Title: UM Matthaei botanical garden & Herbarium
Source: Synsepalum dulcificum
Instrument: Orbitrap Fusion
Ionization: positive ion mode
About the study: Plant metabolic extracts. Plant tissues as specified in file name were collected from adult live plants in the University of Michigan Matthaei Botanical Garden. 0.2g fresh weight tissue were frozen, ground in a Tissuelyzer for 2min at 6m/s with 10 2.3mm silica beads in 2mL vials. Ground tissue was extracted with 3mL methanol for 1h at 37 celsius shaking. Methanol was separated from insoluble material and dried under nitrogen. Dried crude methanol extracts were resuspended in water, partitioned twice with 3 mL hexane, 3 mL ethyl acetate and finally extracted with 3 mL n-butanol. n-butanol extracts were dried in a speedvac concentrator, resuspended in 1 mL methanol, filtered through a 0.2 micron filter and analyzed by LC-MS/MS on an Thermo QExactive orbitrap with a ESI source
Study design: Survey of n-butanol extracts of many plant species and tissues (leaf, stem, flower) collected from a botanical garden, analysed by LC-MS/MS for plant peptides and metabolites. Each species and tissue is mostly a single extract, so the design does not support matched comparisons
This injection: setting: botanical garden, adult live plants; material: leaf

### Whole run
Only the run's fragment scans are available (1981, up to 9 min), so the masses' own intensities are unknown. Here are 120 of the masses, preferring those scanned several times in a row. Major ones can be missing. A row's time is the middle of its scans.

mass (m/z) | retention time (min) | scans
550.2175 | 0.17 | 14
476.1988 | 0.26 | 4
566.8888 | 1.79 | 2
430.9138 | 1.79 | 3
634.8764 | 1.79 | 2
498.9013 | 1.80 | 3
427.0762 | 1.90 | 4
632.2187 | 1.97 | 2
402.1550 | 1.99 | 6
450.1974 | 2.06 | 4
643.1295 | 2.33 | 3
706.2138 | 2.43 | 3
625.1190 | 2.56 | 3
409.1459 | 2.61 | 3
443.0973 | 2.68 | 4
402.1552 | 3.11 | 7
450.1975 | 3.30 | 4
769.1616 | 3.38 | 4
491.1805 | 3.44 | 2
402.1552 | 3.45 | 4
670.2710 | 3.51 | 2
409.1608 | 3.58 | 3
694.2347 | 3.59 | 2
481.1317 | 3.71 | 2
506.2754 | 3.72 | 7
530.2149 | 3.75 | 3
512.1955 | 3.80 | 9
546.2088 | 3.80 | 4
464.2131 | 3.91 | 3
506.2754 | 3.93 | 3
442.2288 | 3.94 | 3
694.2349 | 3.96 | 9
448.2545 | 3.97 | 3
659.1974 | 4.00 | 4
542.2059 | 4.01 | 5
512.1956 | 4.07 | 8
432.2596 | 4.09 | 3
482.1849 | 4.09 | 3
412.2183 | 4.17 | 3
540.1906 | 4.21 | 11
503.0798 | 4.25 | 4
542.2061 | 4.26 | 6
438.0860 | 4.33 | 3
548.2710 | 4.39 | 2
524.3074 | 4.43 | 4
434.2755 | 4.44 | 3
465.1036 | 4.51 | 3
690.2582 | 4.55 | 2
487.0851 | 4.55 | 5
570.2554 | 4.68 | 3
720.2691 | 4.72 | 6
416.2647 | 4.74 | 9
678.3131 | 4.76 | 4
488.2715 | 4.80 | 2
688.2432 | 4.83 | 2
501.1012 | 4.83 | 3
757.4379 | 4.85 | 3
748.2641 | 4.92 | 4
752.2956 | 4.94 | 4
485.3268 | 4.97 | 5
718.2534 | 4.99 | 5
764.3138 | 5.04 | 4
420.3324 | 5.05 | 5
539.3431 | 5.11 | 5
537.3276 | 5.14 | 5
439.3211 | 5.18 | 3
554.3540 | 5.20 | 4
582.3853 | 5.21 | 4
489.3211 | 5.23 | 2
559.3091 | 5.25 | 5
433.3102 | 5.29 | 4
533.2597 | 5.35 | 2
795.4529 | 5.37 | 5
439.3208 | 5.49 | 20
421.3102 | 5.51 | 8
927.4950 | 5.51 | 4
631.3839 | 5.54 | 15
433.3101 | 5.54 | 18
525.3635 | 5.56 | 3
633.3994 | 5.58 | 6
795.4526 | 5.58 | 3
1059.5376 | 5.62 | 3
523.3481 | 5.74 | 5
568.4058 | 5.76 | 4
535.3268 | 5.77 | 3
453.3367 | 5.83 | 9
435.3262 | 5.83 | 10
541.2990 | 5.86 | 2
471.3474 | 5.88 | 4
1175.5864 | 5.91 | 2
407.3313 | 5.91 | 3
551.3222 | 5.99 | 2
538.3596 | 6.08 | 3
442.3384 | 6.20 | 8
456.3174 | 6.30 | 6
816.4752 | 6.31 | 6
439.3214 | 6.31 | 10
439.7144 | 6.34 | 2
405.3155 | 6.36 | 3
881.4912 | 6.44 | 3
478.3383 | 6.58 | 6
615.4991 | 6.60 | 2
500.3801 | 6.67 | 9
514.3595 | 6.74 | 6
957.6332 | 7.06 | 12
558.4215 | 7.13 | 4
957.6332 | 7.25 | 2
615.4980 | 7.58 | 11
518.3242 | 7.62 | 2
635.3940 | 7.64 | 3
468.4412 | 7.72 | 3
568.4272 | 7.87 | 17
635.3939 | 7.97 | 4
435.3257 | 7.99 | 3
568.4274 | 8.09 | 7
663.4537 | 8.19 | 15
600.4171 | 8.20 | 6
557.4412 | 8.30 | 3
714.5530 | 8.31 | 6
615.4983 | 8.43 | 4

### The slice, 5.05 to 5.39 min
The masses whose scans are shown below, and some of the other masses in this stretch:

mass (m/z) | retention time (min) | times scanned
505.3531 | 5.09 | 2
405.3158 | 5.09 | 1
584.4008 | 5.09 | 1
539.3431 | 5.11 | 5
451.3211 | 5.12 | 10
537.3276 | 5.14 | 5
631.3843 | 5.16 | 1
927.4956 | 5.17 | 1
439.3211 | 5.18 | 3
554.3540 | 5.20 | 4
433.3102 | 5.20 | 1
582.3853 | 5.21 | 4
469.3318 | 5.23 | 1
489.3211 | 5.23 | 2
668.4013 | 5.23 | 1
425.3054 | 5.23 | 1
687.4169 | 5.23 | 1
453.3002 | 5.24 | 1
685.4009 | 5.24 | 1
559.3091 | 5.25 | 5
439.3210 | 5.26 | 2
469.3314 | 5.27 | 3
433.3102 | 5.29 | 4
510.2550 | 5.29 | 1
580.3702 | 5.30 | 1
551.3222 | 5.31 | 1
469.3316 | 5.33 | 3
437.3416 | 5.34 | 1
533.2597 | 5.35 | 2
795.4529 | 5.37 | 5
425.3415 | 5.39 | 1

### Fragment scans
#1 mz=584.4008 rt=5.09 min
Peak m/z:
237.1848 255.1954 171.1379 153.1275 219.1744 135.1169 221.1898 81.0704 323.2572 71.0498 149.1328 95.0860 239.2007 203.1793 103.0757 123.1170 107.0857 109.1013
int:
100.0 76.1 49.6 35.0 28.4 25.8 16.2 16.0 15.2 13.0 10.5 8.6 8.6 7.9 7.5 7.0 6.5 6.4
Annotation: Ranked ion formulas (unconfirmed): C28H58NO11+ 0.62. Top candidate: [M+NH4]+ of C28H54O11. If C28H58NO11+: assigned ions: 255.1954 C15H27O3+, 239.2007 C15H27O2+, 237.1848 C15H25O2+, 221.1898 C15H25O+, 219.1744 C15H23O+, 203.1793 C15H23+, 171.1379 C10H19O2+, 153.1275 C10H17O+, 149.1328 C11H17+, 135.1169 C10H15+, 123.1170 C9H15+, 109.1013 C8H13+, 107.0857 C8H11+, 103.0757 C5H11O2+, 95.0860 C7H11+, 81.0704 C6H9+, 71.0498 C4H7O+.

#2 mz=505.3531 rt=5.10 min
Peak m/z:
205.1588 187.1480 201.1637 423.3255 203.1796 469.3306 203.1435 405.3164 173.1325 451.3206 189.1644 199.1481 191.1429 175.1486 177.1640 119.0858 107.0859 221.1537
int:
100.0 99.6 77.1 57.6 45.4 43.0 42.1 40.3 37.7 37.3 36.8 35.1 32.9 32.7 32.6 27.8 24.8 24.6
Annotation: Likely formula C30H48O6 ([M+H]+, ion C30H49O6+). Estimated probability 0.99. Likely class: Prenol lipids.
Structure candidates for C30H48O6 [M+H]+, most likely first:
- Myrianthic acid, CC1CCC2(C(=O)O)CCC3(C)C(=CCC4C5(C)CC(O)C(O)C(C)(CO)C5CCC43C)C2C1(C)O, p=15%
- Arjungenin, CC1(C)CCC2(C(=O)O)CCC3(C)C(=CCC4C5(C)CC(O)C(O)C(C)(CO)C5CCC43C)C2C1O, p=10%
- 1,2,3,19-Tetrahydroxyurs-12-en-28-oic acid, CC1CCC2(C(=O)O)CCC3(C)C(=CCC4C5(C)C(O)C(O)C(O)C(C)(C)C5CCC43C)C2C1(C)O, p=4%
- something else, p=71%
Peak assignments:
- 107.0859 C8H11+
- 119.0858 C9H11+
- 173.1325 C13H17+
- 175.1486 C13H19+
- 177.1640 C13H21+
- 187.1480 C14H19+
- 189.1644 C14H21+
- 191.1429 C13H19O+
- 199.1481 C15H19+
- 201.1637 C15H21+
- 203.1435 C14H19O+
- 203.1796 C15H23+
- 205.1588 C14H21O+
- 221.1537 C14H21O2+
- 405.3164 C29H41O+
- 423.3255 C29H43O2+
- 451.3206 C30H43O3+ (loss of 3 H2O)
- 469.3306 C30H45O4+ (loss of 2 H2O)

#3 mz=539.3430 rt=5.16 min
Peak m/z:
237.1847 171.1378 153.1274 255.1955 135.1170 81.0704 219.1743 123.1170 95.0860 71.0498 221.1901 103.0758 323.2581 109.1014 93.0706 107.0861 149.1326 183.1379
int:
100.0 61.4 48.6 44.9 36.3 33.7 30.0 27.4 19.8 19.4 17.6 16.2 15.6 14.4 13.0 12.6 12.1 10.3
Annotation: Ranked ion formulas (unconfirmed): C26H51O11+ 0.83. Top candidate: [M+H]+ of C26H50O11. If C26H51O11+: assigned ions: 255.1955 C15H27O3+, 237.1847 C15H25O2+, 221.1901 C15H25O+, 219.1743 C15H23O+, 183.1379 C11H19O2+, 171.1378 C10H19O2+, 153.1274 C10H17O+, 149.1326 C11H17+, 135.1170 C10H15+, 123.1170 C9H15+, 109.1014 C8H13+, 107.0861 C8H11+, 103.0758 C5H11O2+, 95.0860 C7H11+, 93.0706 C7H9+, 81.0704 C6H9+, 71.0498 C4H7O+.

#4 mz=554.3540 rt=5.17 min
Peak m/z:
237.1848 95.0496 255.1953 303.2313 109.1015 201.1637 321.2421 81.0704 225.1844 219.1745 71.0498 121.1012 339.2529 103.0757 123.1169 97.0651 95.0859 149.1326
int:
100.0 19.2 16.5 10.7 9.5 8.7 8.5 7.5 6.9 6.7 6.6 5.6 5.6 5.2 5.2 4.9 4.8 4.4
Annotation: Likely formula C26H48O11 ([M+NH4]+, ion C26H52NO11+). Estimated probability 0.96.
Peak assignments:
- 71.0498 C4H7O+
- 81.0704 C6H9+
- 95.0496 C6H7O+
- 95.0859 C7H11+
- 97.0651 C6H9O+
- 103.0757 C5H11O2+
- 109.1015 C8H13+
- 121.1012 C9H13+
- 123.1169 C9H15+
- 149.1326 C11H17+
- 201.1637 C15H21+
- 219.1745 C15H23O+
- 225.1844 C14H25O2+
- 237.1848 C15H25O2+
- 255.1953 C15H27O3+
- 303.2313 C20H31O2+

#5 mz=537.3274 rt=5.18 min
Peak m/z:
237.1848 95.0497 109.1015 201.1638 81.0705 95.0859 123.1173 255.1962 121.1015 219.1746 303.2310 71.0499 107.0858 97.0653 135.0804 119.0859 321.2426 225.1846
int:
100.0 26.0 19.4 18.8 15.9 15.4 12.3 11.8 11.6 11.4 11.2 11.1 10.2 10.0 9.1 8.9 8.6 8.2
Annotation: Comes out with scan 4, and the two masses fit one molecule, C26H48O11, as [M+NH4]+ there and [M+H]+ here. So this ion is probably C26H49O11+.
Peak assignments:
- 71.0499 C4H7O+
- 81.0705 C6H9+
- 95.0497 C6H7O+
- 95.0859 C7H11+
- 97.0653 C6H9O+
- 107.0858 C8H11+
- 109.1015 C8H13+
- 119.0859 C9H11+
- 121.1015 C9H13+
- 123.1173 C9H15+
- 135.0804 C9H11O+
- 201.1638 C15H21+
- 219.1746 C15H23O+
- 225.1846 C14H25O2+
- 237.1848 C15H25O2+
- 255.1962 C15H27O3+

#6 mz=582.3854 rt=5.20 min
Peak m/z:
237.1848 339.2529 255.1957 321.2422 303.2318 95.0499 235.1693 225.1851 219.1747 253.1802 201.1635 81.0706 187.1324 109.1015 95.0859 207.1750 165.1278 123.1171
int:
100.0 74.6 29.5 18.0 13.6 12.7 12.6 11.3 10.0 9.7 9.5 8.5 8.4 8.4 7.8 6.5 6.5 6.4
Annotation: Small ions: 165.1278 C11H17O+, 123.1171 C9H15+, 109.1015 C8H13+, 95.0859 C7H11+.

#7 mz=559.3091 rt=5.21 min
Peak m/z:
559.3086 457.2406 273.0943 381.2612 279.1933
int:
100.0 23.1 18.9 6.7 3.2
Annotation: Comes out with scan 4, and together they fit one molecule, C26H48O11, as [M+NH4]+ there and [M+Na]+ here. The ion is then C26H48NaO11+.
Peak assignments:
- 273.0943 C10H18NaO7+
- 279.1933 C15H28NaO3+
- 381.2612 C20H38NaO5+
- 457.2406 C21H38NaO9+
- 559.3086 C26H48NaO11+ precursor

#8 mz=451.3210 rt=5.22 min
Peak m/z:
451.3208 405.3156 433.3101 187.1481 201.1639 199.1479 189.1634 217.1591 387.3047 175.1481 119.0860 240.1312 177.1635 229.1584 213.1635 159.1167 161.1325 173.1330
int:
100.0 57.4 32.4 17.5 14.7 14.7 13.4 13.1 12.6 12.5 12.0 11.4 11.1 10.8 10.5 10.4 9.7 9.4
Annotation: C30H42O3, [M+H]+: Dysolenticin B or an isomer (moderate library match). CC(C)=CC1C=C(C2CCC3(C)C4=CCC5C(C)(C)C(=O)CCC5(C)C4CCC23C)C(=O)O1.
Peak assignments:
- 119.0860 C9H11+
- 159.1167 C12H15+
- 161.1325 C12H17+
- 173.1330 C13H17+
- 175.1481 C13H19+
- 177.1635 C13H21+
- 187.1481 C14H19+
- 189.1634 C14H21+
- 199.1479 C15H19+
- 201.1639 C15H21+
- 213.1635 C16H21+
- 217.1591 C15H21O+
- 229.1584 C16H21O+
- 387.3047 C29H39+ (loss of CH2O2 + H2O)
- 405.3156 C29H41O+ (loss of CH2O2)
- 433.3101 C30H41O2+ (loss of H2O)
- 451.3208 C30H43O3+ precursor

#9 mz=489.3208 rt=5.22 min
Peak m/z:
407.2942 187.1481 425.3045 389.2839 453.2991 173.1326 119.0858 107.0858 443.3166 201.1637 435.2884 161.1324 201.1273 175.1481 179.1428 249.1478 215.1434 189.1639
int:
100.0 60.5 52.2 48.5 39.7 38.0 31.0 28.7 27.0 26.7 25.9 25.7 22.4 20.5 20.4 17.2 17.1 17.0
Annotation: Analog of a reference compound (CC1CCC2(C(=O)O)CCC3(C)C(=CCC4C5(C)C(O)C(O)C(O)C(C)(C)C5CCC43C)C2C1(C)O); mass difference -16.0313, -CH4. (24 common, 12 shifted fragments) Formula C29H44O6, [M+H]+. The scaffold is a hypothesis.
Peak assignments:
- 107.0858 C8H11+
- 119.0858 C9H11+
- 161.1324 C12H17+
- 173.1326 C13H17+
- 175.1481 C13H19+
- 187.1481 C14H19+
- 189.1639 C14H21+
- 201.1273 C14H17O+
- 201.1637 C15H21+
- 215.1434 C15H19O+
- 389.2839 C28H37O+
- 407.2942 C28H39O2+
- 425.3045 C28H41O3+ (loss of CH2O2 + H2O)
- 435.2884 C29H39O3+ (loss of 3 H2O)
- 453.2991 C29H41O4+ (loss of 2 H2O)

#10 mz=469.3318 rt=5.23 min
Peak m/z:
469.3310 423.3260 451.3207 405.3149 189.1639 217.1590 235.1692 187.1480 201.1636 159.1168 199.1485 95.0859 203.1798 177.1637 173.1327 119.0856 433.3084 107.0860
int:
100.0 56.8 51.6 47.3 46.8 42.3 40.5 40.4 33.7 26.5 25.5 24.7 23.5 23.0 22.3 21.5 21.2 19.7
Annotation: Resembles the [M+H-H2O]+ spectrum of Asiatic Acid (CC1CCC2(C(=O)O)CCC3(C)C(=CCC4C5(C)CC(O)C(O)C(C)(CO)C5CCC43C)C2C1C, m/z 471.3469); the precursor differs by -H2. 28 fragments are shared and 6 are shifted. That gives C30H45O4+. The formula is firmer than the structure.
Peak assignments:
- 95.0859 C7H11+
- 107.0860 C8H11+
- 119.0856 C9H11+
- 159.1168 C12H15+
- 173.1327 C13H17+
- 177.1637 C13H21+
- 187.1480 C14H19+
- 189.1639 C14H21+
- 199.1485 C15H19+
- 201.1636 C15H21+
- 203.1798 C15H23+
- 217.1590 C15H21O+
- 405.3149 C29H41O+ (loss of CH2O2 + H2O)
- 423.3260 C29H43O2+ (loss of CH2O2)
- 451.3207 C30H43O3+ (loss of H2O)
- 469.3310 C30H45O4+ precursor

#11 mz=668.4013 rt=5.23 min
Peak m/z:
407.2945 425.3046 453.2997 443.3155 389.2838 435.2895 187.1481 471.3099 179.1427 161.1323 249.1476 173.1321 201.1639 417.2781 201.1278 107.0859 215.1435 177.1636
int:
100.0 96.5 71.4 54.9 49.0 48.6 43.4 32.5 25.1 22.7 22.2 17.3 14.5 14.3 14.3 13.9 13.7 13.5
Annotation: Likely formula C35H54O11 ([M+NH4]+, ion C35H58NO11+). Estimated probability 0.80.
Peak assignments:
- 107.0859 C8H11+
- 161.1323 C12H17+
- 173.1321 C13H17+
- 177.1636 C13H21+
- 179.1427 C12H19O+
- 187.1481 C14H19+
- 201.1278 C14H17O+
- 201.1639 C15H21+
- 215.1435 C15H19O+
- 425.3046 C28H41O3+
- 443.3155 C28H43O4+
- 471.3099 C29H43O5+

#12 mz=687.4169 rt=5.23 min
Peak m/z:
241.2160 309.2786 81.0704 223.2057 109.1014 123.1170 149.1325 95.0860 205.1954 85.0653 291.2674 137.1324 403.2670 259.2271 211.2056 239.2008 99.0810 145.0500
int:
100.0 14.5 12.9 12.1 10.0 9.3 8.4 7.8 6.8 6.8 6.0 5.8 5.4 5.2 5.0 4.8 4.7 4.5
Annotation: Ranked ion formulas (unconfirmed): C45H55N2O4+ 0.15. Small ions: 149.1325 C11H17+, 137.1324 C10H17+, 123.1170 C9H15+, 109.1014 C8H13+, 95.0860 C7H11+, 85.0653 C5H9O+, 81.0704 C6H9+.

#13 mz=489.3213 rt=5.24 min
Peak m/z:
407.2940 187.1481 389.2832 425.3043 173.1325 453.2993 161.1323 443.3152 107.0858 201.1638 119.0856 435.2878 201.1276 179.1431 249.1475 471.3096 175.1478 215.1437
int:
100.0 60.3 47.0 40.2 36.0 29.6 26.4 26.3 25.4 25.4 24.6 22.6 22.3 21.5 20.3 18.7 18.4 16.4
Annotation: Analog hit: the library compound | CC1CCC2(C(=O)O)CCC3(C)C(=CCC4C5(C)C(O)C(O)C(O)C(C)(C)C5CCC43C)C2C1(C)O | [M+H]+ | delta -16.0313 | -CH4. 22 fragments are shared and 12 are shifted. Likely C29H44O6, observed as [M+H]+. Treat the relationship as a lead only.
Peak assignments:
- 107.0858 C8H11+
- 119.0856 C9H11+
- 161.1323 C12H17+
- 173.1325 C13H17+
- 175.1478 C13H19+
- 187.1481 C14H19+
- 201.1276 C14H17O+
- 201.1638 C15H21+
- 215.1437 C15H19O+
- 389.2832 C28H37O+
- 407.2940 C28H39O2+
- 425.3043 C28H41O3+ (loss of CH2O2 + H2O)
- 453.2993 C29H41O4+ (loss of 2 H2O)
- 471.3096 C29H43O5+ (loss of H2O)

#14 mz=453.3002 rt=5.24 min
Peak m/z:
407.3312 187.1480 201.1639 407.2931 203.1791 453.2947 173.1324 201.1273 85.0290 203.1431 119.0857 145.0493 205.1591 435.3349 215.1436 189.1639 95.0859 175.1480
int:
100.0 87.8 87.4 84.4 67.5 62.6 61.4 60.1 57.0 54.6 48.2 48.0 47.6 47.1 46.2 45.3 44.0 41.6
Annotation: Appears at about the same time as scan 9, and the two masses fit one molecule, C29H44O6, as [M+H]+ there and [M+H-2H2O]+ here. Without that clue: Small ions: 173.1324 C13H17+, 119.0857 C9H11+, 95.0859 C7H11+, 85.0290 C4H5O2+.

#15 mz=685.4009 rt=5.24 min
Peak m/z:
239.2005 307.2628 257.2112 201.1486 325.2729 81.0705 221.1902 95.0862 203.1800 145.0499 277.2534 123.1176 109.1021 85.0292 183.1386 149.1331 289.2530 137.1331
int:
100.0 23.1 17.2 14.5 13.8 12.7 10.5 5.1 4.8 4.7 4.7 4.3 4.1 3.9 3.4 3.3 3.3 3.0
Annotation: Ranked ion formulas (unconfirmed): C32H61O15+ 0.84; C45H53N2O4+ 0.09. Top candidate: [M+H]+ of C32H60O15. If C32H61O15+: peaks explained: 325.2729 C20H37O3+, 307.2628 C20H35O2+, 277.2534 C19H33O+, 257.2112 C15H29O3+, 239.2005 C15H27O2+, 221.1902 C15H25O+, 203.1800 C15H23+, 201.1486 C11H21O3+, 145.0499 C6H9O4+, 123.1176 C9H15+, 109.1021 C8H13+, 95.0862 C7H11+, 81.0705 C6H9+.

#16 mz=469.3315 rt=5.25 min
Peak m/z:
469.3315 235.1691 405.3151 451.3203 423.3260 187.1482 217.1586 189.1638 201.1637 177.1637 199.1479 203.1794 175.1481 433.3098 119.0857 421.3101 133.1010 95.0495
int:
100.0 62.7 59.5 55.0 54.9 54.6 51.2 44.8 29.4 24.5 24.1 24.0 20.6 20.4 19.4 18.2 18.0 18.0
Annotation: Composition C30H45O4+; not identified further. Estimated probability 1.00. Likely class: Prenol lipids.
Peak assignments:
- 95.0495 C6H7O+
- 119.0857 C9H11+
- 133.1010 C10H13+
- 175.1481 C13H19+
- 177.1637 C13H21+
- 187.1482 C14H19+
- 189.1638 C14H21+
- 199.1479 C15H19+
- 201.1637 C15H21+
- 203.1794 C15H23+
- 217.1586 C15H21O+
- 235.1691 C15H23O2+
- 405.3151 C29H41O+ (loss of CH2O2 + H2O)
- 421.3101 C29H41O2+ (loss of CH4O2)
- 423.3260 C29H43O2+ (loss of CH2O2)
- 433.3098 C30H41O2+ (loss of 2 H2O)
- 451.3203 C30H43O3+ (loss of H2O)
- 469.3315 C30H45O4+ precursor

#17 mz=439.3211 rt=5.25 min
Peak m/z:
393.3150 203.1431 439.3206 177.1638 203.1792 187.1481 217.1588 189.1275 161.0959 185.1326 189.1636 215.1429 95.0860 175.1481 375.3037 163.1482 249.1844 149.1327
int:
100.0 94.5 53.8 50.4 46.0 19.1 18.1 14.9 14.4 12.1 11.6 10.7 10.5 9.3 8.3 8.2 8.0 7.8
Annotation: Composition C29H43O3+; not identified further. Estimated probability 1.00.
Peak assignments:
- 95.0860 C7H11+
- 149.1327 C11H17+
- 161.0959 C11H13O+
- 163.1482 C12H19+
- 175.1481 C13H19+
- 177.1638 C13H21+
- 185.1326 C14H17+
- 187.1481 C14H19+
- 189.1275 C13H17O+
- 189.1636 C14H21+
- 203.1431 C14H19O+
- 203.1792 C15H23+
- 215.1429 C15H19O+
- 217.1588 C15H21O+
- 249.1844 C16H25O2+
- 375.3037 C28H39+ (loss of CH2O2 + H2O)
- 393.3150 C28H41O+ (loss of CH2O2)
- 439.3206 C29H43O3+ precursor

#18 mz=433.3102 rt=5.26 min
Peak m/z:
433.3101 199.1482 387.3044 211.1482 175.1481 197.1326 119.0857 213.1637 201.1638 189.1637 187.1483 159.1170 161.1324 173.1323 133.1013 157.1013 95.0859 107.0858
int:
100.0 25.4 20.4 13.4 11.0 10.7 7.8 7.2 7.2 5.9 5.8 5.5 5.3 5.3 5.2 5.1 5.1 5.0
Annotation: Composition C30H41O2+; not identified further. Estimated probability 0.99.
Peak assignments:
- 95.0859 C7H11+
- 107.0858 C8H11+
- 119.0857 C9H11+
- 133.1013 C10H13+
- 157.1013 C12H13+
- 159.1170 C12H15+
- 161.1324 C12H17+
- 173.1323 C13H17+
- 175.1481 C13H19+
- 187.1483 C14H19+
- 189.1637 C14H21+
- 197.1326 C15H17+
- 199.1482 C15H19+
- 201.1638 C15H21+
- 211.1482 C16H19+
- 213.1637 C16H21+
- 387.3044 C29H39+ (loss of CH2O2)
- 433.3101 C30H41O2+ precursor

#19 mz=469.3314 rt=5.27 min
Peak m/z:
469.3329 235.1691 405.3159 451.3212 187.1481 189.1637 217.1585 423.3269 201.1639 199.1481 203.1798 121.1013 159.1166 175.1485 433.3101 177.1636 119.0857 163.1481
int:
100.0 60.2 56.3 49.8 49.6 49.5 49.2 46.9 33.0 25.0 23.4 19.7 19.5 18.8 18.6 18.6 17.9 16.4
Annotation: Composition C30H45O4+; not identified further. Estimated probability 1.00. Likely class: Prenol lipids.
Peak assignments:
- 119.0857 C9H11+
- 121.1013 C9H13+
- 159.1166 C12H15+
- 163.1481 C12H19+
- 175.1485 C13H19+
- 177.1636 C13H21+
- 187.1481 C14H19+
- 189.1637 C14H21+
- 199.1481 C15H19+
- 201.1639 C15H21+
- 203.1798 C15H23+
- 217.1585 C15H21O+
- 235.1691 C15H23O2+
- 405.3159 C29H41O+ (loss of CH2O2 + H2O)
- 423.3269 C29H43O2+ (loss of CH2O2)
- 433.3101 C30H41O2+ (loss of 2 H2O)
- 451.3212 C30H43O3+ (loss of H2O)
- 469.3329 C30H45O4+ precursor

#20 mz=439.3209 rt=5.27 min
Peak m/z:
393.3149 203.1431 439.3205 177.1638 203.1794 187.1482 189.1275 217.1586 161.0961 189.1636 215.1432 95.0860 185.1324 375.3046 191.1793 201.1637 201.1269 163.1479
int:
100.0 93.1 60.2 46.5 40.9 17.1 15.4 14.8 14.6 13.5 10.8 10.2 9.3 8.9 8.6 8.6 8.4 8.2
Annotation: Composition C29H43O3+; not identified further. Estimated probability 1.00.
Peak assignments:
- 95.0860 C7H11+
- 161.0961 C11H13O+
- 163.1479 C12H19+
- 177.1638 C13H21+
- 185.1324 C14H17+
- 187.1482 C14H19+
- 189.1275 C13H17O+
- 189.1636 C14H21+
- 191.1793 C14H23+
- 201.1269 C14H17O+
- 201.1637 C15H21+
- 203.1431 C14H19O+
- 203.1794 C15H23+
- 215.1432 C15H19O+
- 217.1586 C15H21O+
- 375.3046 C28H39+ (loss of CH2O2 + H2O)
- 393.3149 C28H41O+ (loss of CH2O2)
- 439.3205 C29H43O3+ precursor

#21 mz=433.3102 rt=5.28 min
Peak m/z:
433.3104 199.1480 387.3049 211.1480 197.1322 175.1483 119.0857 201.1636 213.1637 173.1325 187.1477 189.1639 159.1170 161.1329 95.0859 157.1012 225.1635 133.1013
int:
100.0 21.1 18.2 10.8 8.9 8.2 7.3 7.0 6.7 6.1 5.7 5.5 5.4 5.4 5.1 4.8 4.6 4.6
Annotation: Composition C30H41O2+; not identified further. Estimated probability 0.99.
Peak assignments:
- 95.0859 C7H11+
- 119.0857 C9H11+
- 133.1013 C10H13+
- 157.1012 C12H13+
- 159.1170 C12H15+
- 161.1329 C12H17+
- 173.1325 C13H17+
- 175.1483 C13H19+
- 187.1477 C14H19+
- 189.1639 C14H21+
- 197.1322 C15H17+
- 199.1480 C15H19+
- 201.1636 C15H21+
- 211.1480 C16H19+
- 213.1637 C16H21+
- 225.1635 C17H21+
- 387.3049 C29H39+ (loss of CH2O2)
- 433.3104 C30H41O2+ precursor

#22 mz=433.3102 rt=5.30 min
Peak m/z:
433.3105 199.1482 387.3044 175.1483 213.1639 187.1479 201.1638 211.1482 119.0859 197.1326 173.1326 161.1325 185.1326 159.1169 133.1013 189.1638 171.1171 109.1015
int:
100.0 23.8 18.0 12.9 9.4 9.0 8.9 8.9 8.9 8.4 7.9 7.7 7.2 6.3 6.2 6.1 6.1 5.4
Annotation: Composition C30H41O2+; not identified further. Estimated probability 0.99.
Peak assignments:
- 109.1015 C8H13+
- 119.0859 C9H11+
- 133.1013 C10H13+
- 159.1169 C12H15+
- 161.1325 C12H17+
- 171.1171 C13H15+
- 173.1326 C13H17+
- 175.1483 C13H19+
- 185.1326 C14H17+
- 187.1479 C14H19+
- 189.1638 C14H21+
- 197.1326 C15H17+
- 199.1482 C15H19+
- 201.1638 C15H21+
- 211.1482 C16H19+
- 213.1639 C16H21+
- 387.3044 C29H39+ (loss of CH2O2)
- 433.3105 C30H41O2+ precursor

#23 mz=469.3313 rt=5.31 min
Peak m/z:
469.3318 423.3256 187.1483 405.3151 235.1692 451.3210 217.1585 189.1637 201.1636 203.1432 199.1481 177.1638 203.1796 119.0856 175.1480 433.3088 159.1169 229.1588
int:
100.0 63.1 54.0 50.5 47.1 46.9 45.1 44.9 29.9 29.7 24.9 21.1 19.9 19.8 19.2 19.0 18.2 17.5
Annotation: Level 3: related to the [M+H]+ ion of Dysolenticin B, CC(C)=CC1C=C(C2CCC3(C)C4=CCC5C(C)(C)C(=O)CCC5(C)C4CCC23C)C(=O)O1, with +H2O (+18.0106 Da). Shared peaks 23, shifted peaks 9. Ion formula C30H45O4+. The formula is firmer than the structure.
Peak assignments:
- 119.0856 C9H11+
- 159.1169 C12H15+
- 175.1480 C13H19+
- 177.1638 C13H21+
- 187.1483 C14H19+
- 189.1637 C14H21+
- 199.1481 C15H19+
- 201.1636 C15H21+
- 203.1432 C14H19O+
- 203.1796 C15H23+
- 217.1585 C15H21O+
- 229.1588 C16H21O+
- 235.1692 C15H23O2+
- 405.3151 C29H41O+ (loss of CH2O2 + H2O)
- 423.3256 C29H43O2+ (loss of CH2O2)
- 451.3210 C30H43O3+ (loss of H2O)
- 469.3318 C30H45O4+ precursor

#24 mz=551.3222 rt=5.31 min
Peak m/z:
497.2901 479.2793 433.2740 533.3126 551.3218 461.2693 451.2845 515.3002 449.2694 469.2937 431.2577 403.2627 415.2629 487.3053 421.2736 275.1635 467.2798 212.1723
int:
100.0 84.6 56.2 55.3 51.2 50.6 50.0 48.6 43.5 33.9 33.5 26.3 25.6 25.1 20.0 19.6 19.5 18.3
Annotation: Composition C30H47O9+; not identified further. Estimated probability 0.99.
Peak assignments:
- 275.1635 C17H23O3+
- 403.2627 C28H35O2+
- 415.2629 C29H35O2+
- 421.2736 C28H37O3+
- 431.2577 C29H35O3+
- 433.2740 C29H37O3+
- 449.2694 C29H37O4+
- 451.2845 C29H39O4+
- 461.2693 C30H37O4+
- 467.2798 C29H39O5+
- 469.2937 C29H41O5+
- 479.2793 C30H39O5+
- 487.3053 C29H43O6+ (loss of CH2O2 + H2O)
- 497.2901 C30H41O6+ (loss of 3 H2O)
- 515.3002 C30H43O7+ (loss of 2 H2O)
- 533.3126 C30H45O8+ (loss of H2O)
- 551.3218 C30H47O9+ precursor

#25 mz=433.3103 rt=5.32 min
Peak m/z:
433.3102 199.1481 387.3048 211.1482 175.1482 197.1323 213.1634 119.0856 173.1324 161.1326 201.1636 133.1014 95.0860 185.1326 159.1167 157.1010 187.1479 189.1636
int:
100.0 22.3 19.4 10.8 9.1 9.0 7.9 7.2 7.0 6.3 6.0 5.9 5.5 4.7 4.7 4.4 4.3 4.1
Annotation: Composition C30H41O2+; not identified further. Estimated probability 0.99.
Peak assignments:
- 95.0860 C7H11+
- 119.0856 C9H11+
- 133.1014 C10H13+
- 157.1010 C12H13+
- 159.1167 C12H15+
- 161.1326 C12H17+
- 173.1324 C13H17+
- 175.1482 C13H19+
- 185.1326 C14H17+
- 187.1479 C14H19+
- 189.1636 C14H21+
- 197.1323 C15H17+
- 199.1481 C15H19+
- 201.1636 C15H21+
- 211.1482 C16H19+
- 213.1634 C16H21+
- 387.3048 C29H39+ (loss of CH2O2)
- 433.3102 C30H41O2+ precursor

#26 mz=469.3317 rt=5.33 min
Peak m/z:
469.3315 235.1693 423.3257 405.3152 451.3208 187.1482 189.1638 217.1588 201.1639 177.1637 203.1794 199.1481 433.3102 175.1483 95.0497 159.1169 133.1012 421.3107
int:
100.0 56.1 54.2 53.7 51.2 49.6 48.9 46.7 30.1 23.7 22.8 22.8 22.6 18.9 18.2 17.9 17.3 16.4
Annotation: Composition C30H45O4+; not identified further. Estimated probability 1.00. Likely class: Prenol lipids.
Peak assignments:
- 95.0497 C6H7O+
- 133.1012 C10H13+
- 159.1169 C12H15+
- 175.1483 C13H19+
- 177.1637 C13H21+
- 187.1482 C14H19+
- 189.1638 C14H21+
- 199.1481 C15H19+
- 201.1639 C15H21+
- 203.1794 C15H23+
- 217.1588 C15H21O+
- 235.1693 C15H23O2+
- 405.3152 C29H41O+ (loss of CH2O2 + H2O)
- 421.3107 C29H41O2+ (loss of CH4O2)
- 423.3257 C29H43O2+ (loss of CH2O2)
- 433.3102 C30H41O2+ (loss of 2 H2O)
- 451.3208 C30H43O3+ (loss of H2O)
- 469.3315 C30H45O4+ precursor

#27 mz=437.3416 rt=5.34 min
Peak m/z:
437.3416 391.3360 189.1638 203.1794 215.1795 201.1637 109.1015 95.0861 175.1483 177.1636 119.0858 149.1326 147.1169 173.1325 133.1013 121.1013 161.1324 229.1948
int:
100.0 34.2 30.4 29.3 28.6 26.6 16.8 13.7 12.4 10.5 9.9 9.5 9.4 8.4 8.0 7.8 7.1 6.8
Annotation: Composition C30H45O2+; not identified further. Estimated probability 1.00.
Peak assignments:
- 95.0861 C7H11+
- 109.1015 C8H13+
- 119.0858 C9H11+
- 121.1013 C9H13+
- 133.1013 C10H13+
- 147.1169 C11H15+
- 149.1326 C11H17+
- 161.1324 C12H17+
- 173.1325 C13H17+
- 175.1483 C13H19+
- 177.1636 C13H21+
- 189.1638 C14H21+
- 201.1637 C15H21+
- 203.1794 C15H23+
- 215.1795 C16H23+
- 229.1948 C17H25+
- 391.3360 C29H43+ (loss of CH2O2)
- 437.3416 C30H45O2+ precursor

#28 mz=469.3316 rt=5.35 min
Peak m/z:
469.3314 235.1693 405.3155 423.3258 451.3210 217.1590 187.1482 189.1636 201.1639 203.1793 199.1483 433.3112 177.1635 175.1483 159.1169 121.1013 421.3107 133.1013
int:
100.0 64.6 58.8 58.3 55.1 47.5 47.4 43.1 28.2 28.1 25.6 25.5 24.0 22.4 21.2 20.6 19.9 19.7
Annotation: Composition C30H45O4+; not identified further. Estimated probability 1.00.
Peak assignments:
- 121.1013 C9H13+
- 133.1013 C10H13+
- 159.1169 C12H15+
- 175.1483 C13H19+
- 177.1635 C13H21+
- 187.1482 C14H19+
- 189.1636 C14H21+
- 199.1483 C15H19+
- 201.1639 C15H21+
- 203.1793 C15H23+
- 217.1590 C15H21O+
- 235.1693 C15H23O2+
- 405.3155 C29H41O+ (loss of CH2O2 + H2O)
- 421.3107 C29H41O2+ (loss of CH4O2)
- 423.3258 C29H43O2+ (loss of CH2O2)
- 433.3112 C30H41O2+ (loss of 2 H2O)
- 451.3210 C30H43O3+ (loss of H2O)
- 469.3314 C30H45O4+ precursor

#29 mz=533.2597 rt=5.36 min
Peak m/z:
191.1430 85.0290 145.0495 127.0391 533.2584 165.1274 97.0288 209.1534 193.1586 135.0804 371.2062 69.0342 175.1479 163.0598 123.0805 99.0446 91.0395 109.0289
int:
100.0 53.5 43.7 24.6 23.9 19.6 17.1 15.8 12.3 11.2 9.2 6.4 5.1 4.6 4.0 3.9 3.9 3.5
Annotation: Composition C25H41O12+; not identified further. Estimated probability 0.98.
Peak assignments:
- 69.0342 C4H5O+
- 85.0290 C4H5O2+
- 97.0288 C5H5O2+
- 123.0805 C8H11O+
- 127.0391 C6H7O3+
- 135.0804 C9H11O+
- 145.0495 C6H9O4+
- 163.0598 C6H11O5+
- 165.1274 C11H17O+
- 175.1479 C13H19+
- 191.1430 C13H19O+
- 193.1586 C13H21O+
- 209.1534 C13H21O2+
- 371.2062 C19H31O7+
- 533.2584 C25H41O12+ precursor

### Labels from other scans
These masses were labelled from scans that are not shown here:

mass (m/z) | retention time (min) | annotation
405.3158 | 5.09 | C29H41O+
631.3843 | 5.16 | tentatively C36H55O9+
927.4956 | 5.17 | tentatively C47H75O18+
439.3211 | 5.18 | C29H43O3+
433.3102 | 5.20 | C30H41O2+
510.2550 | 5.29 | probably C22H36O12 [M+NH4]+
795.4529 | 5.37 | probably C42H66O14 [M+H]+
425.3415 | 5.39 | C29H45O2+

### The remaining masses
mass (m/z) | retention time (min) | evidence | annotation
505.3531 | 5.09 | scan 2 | probably C30H48O6 [M+H]+
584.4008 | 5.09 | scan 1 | unknown
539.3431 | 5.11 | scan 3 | unknown
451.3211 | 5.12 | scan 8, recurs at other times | tentatively Dysolenticin B or an isomer, C30H42O3 [M+H]+ (perhaps background, or a peak's tail)
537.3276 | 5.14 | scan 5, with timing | probably [M+H]+ of the molecule that gives 554.3540 (C26H48O11)
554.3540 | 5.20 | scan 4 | probably C26H48O11 [M+NH4]+
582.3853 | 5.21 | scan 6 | unknown
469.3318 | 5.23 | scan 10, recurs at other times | C30H45O4+ (perhaps background, or a peak's tail)
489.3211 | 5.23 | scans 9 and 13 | probably C29H44O6 [M+H]+
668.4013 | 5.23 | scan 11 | probably C35H54O11 [M+NH4]+
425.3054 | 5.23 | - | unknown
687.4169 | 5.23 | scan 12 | unknown
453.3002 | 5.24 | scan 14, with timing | probably [M+H-2H2O]+ of the molecule that gives 489.3211 (C29H44O6)
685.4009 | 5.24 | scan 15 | unknown
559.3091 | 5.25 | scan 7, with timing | probably [M+Na]+ of the molecule that gives 554.3540 (C26H48O11)
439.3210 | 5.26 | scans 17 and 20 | C29H43O3+
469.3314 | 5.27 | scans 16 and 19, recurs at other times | C30H45O4+ (perhaps background, or a peak's tail)
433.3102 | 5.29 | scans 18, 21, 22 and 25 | C30H41O2+
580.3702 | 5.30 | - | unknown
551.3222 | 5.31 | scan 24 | C30H47O9+
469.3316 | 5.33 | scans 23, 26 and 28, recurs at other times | C30H45O4+ (perhaps background, or a peak's tail)
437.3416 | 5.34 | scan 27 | C30H45O2+
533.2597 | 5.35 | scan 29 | C25H41O12+

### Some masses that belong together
- At 5.20 min, 3 masses probably come from one molecule, C26H48O11: 554.3540 [M+NH4]+, 537.3276 [M+H]+ and 559.3091 [M+Na]+.
- At 5.23 min, 2 masses probably come from one molecule, C29H44O6: 489.3211 [M+H]+ and 453.3002 [M+H-2H2O]+.